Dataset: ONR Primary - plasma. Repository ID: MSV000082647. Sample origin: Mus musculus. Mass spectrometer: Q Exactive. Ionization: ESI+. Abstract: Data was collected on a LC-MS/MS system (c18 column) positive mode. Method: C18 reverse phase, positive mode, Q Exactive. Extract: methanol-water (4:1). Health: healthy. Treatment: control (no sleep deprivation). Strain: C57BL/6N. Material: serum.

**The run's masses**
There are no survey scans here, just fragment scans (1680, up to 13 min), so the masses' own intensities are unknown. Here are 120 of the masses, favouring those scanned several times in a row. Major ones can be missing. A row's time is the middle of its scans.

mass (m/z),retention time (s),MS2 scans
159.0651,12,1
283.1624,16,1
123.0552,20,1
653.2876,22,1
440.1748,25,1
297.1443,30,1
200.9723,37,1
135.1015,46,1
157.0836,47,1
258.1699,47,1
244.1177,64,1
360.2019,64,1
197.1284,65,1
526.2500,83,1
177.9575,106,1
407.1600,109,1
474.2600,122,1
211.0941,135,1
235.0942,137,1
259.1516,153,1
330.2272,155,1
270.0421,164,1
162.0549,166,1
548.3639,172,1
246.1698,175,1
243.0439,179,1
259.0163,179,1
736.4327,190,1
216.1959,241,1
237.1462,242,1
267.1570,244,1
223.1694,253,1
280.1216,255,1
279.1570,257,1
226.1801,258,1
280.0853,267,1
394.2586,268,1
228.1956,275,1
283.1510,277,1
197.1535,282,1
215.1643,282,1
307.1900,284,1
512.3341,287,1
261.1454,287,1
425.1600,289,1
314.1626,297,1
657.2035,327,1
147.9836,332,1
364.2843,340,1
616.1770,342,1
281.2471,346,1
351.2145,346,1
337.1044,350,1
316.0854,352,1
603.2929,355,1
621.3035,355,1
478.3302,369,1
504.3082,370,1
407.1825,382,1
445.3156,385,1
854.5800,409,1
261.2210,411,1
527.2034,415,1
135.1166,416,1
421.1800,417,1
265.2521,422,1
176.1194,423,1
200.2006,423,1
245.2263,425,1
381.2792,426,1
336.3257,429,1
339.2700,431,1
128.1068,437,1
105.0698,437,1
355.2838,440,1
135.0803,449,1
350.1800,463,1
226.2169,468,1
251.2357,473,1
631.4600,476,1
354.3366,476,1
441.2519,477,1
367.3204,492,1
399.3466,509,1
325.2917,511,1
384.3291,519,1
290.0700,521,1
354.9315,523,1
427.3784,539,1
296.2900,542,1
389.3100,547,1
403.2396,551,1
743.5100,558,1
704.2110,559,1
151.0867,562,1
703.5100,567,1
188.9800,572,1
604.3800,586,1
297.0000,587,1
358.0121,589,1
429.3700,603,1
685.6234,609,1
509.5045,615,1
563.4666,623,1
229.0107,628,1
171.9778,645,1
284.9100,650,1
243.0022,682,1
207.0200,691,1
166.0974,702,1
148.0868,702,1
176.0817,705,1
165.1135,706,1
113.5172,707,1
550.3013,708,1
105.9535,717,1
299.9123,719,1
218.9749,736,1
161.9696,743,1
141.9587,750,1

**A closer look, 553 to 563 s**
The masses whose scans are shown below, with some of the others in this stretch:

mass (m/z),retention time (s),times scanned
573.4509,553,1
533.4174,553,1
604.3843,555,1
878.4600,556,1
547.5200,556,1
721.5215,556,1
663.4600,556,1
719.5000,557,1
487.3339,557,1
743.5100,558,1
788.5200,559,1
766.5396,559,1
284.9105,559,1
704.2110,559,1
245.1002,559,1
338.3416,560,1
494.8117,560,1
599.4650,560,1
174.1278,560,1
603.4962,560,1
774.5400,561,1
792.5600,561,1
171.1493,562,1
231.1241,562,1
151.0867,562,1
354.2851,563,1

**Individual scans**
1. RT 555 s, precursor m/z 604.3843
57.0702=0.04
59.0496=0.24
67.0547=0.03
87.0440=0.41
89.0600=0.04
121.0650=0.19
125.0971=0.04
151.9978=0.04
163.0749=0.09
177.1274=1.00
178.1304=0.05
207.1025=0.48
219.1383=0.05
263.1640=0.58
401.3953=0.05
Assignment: Likely Cc1cc(CCC(=O)OCCOCCOCCOC(=O)CCc2cc(C)c(O)c(C(C)(C)C)c2)cc(C(C)(C)C)c1O (C34H50O8, [M+NH4]+). (p = 0.84). Class: Benzene and substituted derivatives.
Candidates for C34H50O8 [M+NH4]+, with the chance of each:
  Cc1cc(CCC(=O)OCCOCCOCCOC(=O)CCc2cc(C)c(O)c(C(C)(C)C)c2)cc(C(C)(C)C)c1O: 84%
  other: 16%
Assigned peaks:
  263.1640 C16H23O3+ (*CCOC(=O)CCc1cc(C)c(O)c(C(C)(C)C)c1)
  219.1383 C14H19O2+ (*C(=O)CCc1cc(C)c(O)c(C(C)(C)C)c1)
  207.1025 C12H15O3+
  177.1274 C12H17O+ (*Cc1cc(C)c(O)c(C(C)(C)C)c1)
  163.0749 C10H11O2+
  121.0650 C8H9O+
  87.0440 C4H7O2+
  59.0496 C3H7O+
  57.0702 C4H9+ (*C(C)(C)C)

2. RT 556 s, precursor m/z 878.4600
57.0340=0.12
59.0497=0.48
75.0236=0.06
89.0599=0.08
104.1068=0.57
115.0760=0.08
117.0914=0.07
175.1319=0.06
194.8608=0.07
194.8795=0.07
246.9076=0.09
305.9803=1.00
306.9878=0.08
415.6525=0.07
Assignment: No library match. No confident formula. By mass alone: 117.0914 C6H13O2+, 115.0760 C6H11O2+, 104.1068 C5H14NO+, 89.0599 C4H9O2+, 59.0497 C3H7O+, 57.0340 C3H5O+.

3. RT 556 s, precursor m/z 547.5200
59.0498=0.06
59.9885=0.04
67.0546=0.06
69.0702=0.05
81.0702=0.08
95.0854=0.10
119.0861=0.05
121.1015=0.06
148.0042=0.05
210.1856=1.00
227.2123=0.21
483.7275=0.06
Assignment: C35H67N2O2+; most likely C35H66N2O2 as [M+H]+. No structure assigned. (p = 0.71).
Assigned peaks:
  227.2123 C13H27N2O+
  210.1856 C13H24NO+
  121.1015 C9H13+
  119.0861 C9H11+
  95.0854 C7H11+
  81.0702 C6H9+
  69.0702 C5H9+
  67.0546 C5H7+
  59.0498 C3H7O+

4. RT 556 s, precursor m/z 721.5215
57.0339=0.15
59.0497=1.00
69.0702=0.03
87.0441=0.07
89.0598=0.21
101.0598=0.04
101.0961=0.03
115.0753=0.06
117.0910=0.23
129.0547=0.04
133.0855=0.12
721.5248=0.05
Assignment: Best ion formula, uncertain: C40H74NaO9+. This ion alone may not settle the call. (p = 0.64).
Assigned peaks:
  721.5248 C40H74NaO9+ precursor
  117.0910 C6H13O2+
  115.0753 C6H11O2+
  101.0598 C5H9O2+
  87.0441 C4H7O2+
  59.0497 C3H7O+
  57.0339 C3H5O+

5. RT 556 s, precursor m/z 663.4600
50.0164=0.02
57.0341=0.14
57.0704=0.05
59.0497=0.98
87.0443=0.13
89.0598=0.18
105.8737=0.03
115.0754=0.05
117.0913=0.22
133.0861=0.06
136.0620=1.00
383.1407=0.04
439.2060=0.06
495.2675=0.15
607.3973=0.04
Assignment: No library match. No confident formula. By mass alone: 136.0620 C5H6N5+, 133.0861 C6H13O3+, 117.0913 C6H13O2+, 115.0754 C6H11O2+, 89.0598 C4H9O2+, 87.0443 C4H7O2+, 59.0497 C3H7O+, 57.0341 C3H5O+.

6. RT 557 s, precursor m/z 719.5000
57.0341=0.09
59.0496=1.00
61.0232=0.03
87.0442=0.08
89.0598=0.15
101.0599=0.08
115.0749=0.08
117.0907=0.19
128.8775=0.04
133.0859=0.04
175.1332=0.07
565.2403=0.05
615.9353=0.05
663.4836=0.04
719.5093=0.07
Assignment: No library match. Formula candidates: C42H72O7P+, score 0.68. Top candidate: [M+H]+ of C42H71O7P. Under C42H72O7P+: assigned ions: 175.1332 C9H19O3+, 117.0907 C6H13O2+, 115.0749 C6H11O2+, 101.0599 C5H9O2+, 87.0442 C4H7O2+, 59.0496 C3H7O+, 57.0341 C3H5O+.

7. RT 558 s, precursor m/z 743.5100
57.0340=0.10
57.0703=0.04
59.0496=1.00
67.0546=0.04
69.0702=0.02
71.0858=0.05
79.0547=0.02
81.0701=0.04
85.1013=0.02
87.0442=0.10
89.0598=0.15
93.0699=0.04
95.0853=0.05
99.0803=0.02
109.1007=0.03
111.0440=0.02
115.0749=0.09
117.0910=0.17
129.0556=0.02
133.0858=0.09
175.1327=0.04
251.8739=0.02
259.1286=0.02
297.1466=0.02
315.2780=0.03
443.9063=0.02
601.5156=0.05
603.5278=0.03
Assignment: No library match. No confident formula. By mass alone: 133.0858 C6H13O3+, 117.0910 C6H13O2+, 89.0598 C4H9O2+, 87.0442 C4H7O2+, 59.0496 C3H7O+, 57.0340 C3H5O+.

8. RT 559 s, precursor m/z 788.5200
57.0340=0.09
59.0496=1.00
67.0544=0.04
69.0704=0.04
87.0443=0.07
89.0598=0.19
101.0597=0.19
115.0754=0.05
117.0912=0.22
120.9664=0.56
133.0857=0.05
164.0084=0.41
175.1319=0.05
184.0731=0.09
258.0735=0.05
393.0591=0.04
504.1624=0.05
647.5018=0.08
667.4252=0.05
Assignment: Best ion formula, uncertain: C43H76NNaO8P+. (p = 0.89). Class: Glycerophospholipids. A better scan would help confirm this.
Assigned peaks:
  164.0084 C2H8NNaO4P+
  117.0912 C6H13O2+
  115.0754 C6H11O2+
  101.0597 C5H9O2+
  87.0443 C4H7O2+
  69.0704 C5H9+
  67.0544 C5H7+
  59.0496 C3H7O+
  57.0340 C3H5O+

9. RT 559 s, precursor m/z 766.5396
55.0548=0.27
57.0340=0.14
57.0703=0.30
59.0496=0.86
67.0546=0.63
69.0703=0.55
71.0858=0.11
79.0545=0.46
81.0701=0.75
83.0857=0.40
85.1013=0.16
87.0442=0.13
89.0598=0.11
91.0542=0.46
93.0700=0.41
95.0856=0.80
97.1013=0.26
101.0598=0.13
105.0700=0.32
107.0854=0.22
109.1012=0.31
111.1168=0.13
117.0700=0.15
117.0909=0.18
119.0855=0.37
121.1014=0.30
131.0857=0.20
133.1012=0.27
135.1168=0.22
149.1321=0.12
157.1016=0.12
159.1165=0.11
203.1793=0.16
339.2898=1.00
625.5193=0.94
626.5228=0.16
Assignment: [M+H]+ of PE 38:5, C43H76NO8P (rule-based lipid annotation).
Assigned peaks:
  625.5193 C41H69O4+
  339.2898 C21H39O3+
  203.1793 C15H23+
  159.1165 C12H15+
  157.1016 C12H13+
  149.1321 C11H17+
  135.1168 C10H15+
  133.1012 C10H13+
  131.0857 C10H11+
  121.1014 C9H13+
  119.0855 C9H11+
  117.0909 C6H13O2+
  117.0700 C9H9+
  111.1168 C8H15+
  109.1012 C8H13+
  107.0854 C8H11+
  105.0700 C8H9+
  101.0598 C5H9O2+
  97.1013 C7H13+
  95.0856 C7H11+
  93.0700 C7H9+
  91.0542 C7H7+
  87.0442 C4H7O2+
  85.1013 C6H13+
  83.0857 C6H11+
  81.0701 C6H9+
  79.0545 C6H7+
  71.0858 C5H11+
  69.0703 C5H9+
  67.0546 C5H7+
  59.0496 C3H7O+
  57.0703 C4H9+
  57.0340 C3H5O+
  55.0548 C4H7+

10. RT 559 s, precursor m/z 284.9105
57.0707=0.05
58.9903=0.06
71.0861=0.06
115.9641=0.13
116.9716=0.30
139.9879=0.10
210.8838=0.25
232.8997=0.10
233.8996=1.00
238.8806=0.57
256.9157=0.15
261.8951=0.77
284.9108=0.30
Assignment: Reads as inorganic or metal-containing ion. (p = 0.80)

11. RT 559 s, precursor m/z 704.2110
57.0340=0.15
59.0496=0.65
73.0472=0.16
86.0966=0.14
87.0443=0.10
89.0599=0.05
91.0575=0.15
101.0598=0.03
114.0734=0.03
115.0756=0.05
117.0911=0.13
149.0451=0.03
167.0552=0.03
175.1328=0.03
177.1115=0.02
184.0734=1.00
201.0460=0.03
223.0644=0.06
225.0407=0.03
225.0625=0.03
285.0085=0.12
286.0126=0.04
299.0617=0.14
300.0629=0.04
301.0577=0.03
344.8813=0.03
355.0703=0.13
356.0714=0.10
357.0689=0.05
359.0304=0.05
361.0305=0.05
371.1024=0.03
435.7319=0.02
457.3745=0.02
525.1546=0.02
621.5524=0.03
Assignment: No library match. No confident formula. By mass alone: 117.0911 C6H13O2+, 115.0756 C6H11O2+, 89.0599 C4H9O2+, 87.0443 C4H7O2+, 86.0966 C5H12N+, 59.0496 C3H7O+, 57.0340 C3H5O+.

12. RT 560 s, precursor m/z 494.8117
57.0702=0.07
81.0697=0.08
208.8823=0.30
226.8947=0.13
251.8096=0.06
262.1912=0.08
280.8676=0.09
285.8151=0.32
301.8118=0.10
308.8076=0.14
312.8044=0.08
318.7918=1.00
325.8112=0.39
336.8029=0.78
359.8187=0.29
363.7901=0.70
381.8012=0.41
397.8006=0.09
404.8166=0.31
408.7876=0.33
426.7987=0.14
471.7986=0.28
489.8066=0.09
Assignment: Reads as inorganic or metal-containing ion. (p = 0.80)

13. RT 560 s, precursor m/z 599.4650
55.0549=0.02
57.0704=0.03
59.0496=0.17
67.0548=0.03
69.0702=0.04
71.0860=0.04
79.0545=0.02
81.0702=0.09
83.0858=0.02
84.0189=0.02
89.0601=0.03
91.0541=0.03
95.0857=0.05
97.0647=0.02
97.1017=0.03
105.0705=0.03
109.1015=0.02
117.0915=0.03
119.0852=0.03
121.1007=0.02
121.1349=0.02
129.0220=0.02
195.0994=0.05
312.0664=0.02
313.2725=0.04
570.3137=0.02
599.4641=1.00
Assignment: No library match. Formula candidates: C38H63O5+, score 0.33. By mass alone: 121.1007 C9H13+, 119.0852 C9H11+, 117.0915 C6H13O2+, 109.1015 C8H13+, 105.0705 C8H9+, 97.1017 C7H13+, 97.0647 C6H9O+, 95.0857 C7H11+, 91.0541 C7H7+, 89.0601 C4H9O2+, 83.0858 C6H11+, 81.0702 C6H9+, 79.0545 C6H7+, 71.0860 C5H11+, 69.0702 C5H9+, 67.0548 C5H7+, 59.0496 C3H7O+, 57.0704 C4H9+.

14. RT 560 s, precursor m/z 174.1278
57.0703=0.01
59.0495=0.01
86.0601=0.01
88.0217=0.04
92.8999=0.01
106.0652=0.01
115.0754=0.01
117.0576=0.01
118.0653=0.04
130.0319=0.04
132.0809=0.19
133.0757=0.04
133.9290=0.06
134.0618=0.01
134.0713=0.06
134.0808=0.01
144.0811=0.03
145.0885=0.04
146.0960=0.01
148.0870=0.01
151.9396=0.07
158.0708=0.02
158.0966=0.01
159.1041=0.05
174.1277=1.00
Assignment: [M+H]+ of C12H15N; best candidate, uncertain: 2,2,4-Trimethyl-1,2-dihydroquinoline, CC1=CC(C)(C)Nc2ccccc21. (p = 0.62).
Candidates for C12H15N [M+H]+, with the chance of each:
  2,2,4-Trimethyl-1,2-dihydroquinoline, CC1=CC(C)(C)Nc2ccccc21: 62%
  other: 38%
Assigned peaks:
  174.1277 C12H16N+ precursor
  159.1041 C11H13N+•
  158.0966 C11H12N+ (CH4 lost)
  146.0960 C10H12N+ (C2H4 lost)
  145.0885 C10H11N+•
  144.0811 C10H10N+ (C2H6 lost)
  132.0809 C9H10N+ (C3H6 lost)
  118.0653 C8H8N+ (C4H8 lost)
  106.0652 C7H8N+ (C5H8 lost)
  57.0703 C4H9+

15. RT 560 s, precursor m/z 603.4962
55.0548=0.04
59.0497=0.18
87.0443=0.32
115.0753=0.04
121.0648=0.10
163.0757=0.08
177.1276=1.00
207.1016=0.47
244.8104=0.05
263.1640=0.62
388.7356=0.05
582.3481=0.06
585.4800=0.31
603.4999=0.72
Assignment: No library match. Formula candidates: C38H67O5+, score 0.36. By mass alone: 121.0648 C8H9O+, 87.0443 C4H7O2+, 59.0497 C3H7O+.

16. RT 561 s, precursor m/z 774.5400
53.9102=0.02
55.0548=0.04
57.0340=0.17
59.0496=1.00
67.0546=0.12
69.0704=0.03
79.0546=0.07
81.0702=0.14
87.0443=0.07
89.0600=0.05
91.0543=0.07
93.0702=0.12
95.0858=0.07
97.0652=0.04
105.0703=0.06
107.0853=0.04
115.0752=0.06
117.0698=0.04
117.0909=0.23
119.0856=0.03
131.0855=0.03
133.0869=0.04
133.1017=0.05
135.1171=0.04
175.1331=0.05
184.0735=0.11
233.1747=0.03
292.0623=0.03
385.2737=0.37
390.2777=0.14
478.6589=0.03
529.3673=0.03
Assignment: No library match. No confident formula. By mass alone: 117.0909 C6H13O2+, 115.0752 C6H11O2+, 105.0703 C8H9+, 95.0858 C7H11+, 93.0702 C7H9+, 91.0543 C7H7+, 89.0600 C4H9O2+, 87.0443 C4H7O2+, 81.0702 C6H9+, 79.0546 C6H7+, 67.0546 C5H7+, 59.0496 C3H7O+, 57.0340 C3H5O+.

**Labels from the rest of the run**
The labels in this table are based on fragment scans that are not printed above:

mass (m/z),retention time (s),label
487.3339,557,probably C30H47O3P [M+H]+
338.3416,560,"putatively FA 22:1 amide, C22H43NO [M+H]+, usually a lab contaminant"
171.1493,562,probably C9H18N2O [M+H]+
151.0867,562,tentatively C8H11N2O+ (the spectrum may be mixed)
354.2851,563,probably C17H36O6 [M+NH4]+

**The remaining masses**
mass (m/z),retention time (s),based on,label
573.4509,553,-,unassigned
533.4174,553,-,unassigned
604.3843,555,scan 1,"likely Cc1cc(CCC(=O)OCCOCCOCCOC(=O)CCc2cc(C)c(O)c(C(C)(C)C)c2)cc(C(C)(C)C)c1O, C34H50O8 [M+NH4]+, usually a lab contaminant"
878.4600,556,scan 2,unassigned
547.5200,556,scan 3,probably C35H66N2O2 [M+H]+
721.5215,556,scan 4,tentatively C40H74NaO9+
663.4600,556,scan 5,unassigned
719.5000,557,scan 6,unassigned
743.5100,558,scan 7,unassigned
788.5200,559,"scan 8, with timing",probably [M+Na]+ of the molecule that gives 766.5396 (PE 38:5)
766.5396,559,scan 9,"PE 38:5, C43H76NO8P [M+H]+"
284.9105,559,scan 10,probably an inorganic or metal-containing ion
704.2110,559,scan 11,unassigned
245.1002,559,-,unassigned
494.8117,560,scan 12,probably an inorganic or metal-containing ion
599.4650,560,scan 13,unassigned
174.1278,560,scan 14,"tentatively 2,2,4-Trimethyl-1,2-dihydroquinoline, C12H15N [M+H]+, usually a lab contaminant"
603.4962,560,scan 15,unassigned
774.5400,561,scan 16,unassigned
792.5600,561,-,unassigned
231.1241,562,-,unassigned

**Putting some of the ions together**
- At 559 s, 2 masses probably come from one molecule, PE 38:5 (C43H76NO8P): 766.5396 [M+H]+ and 788.5200 [M+Na]+.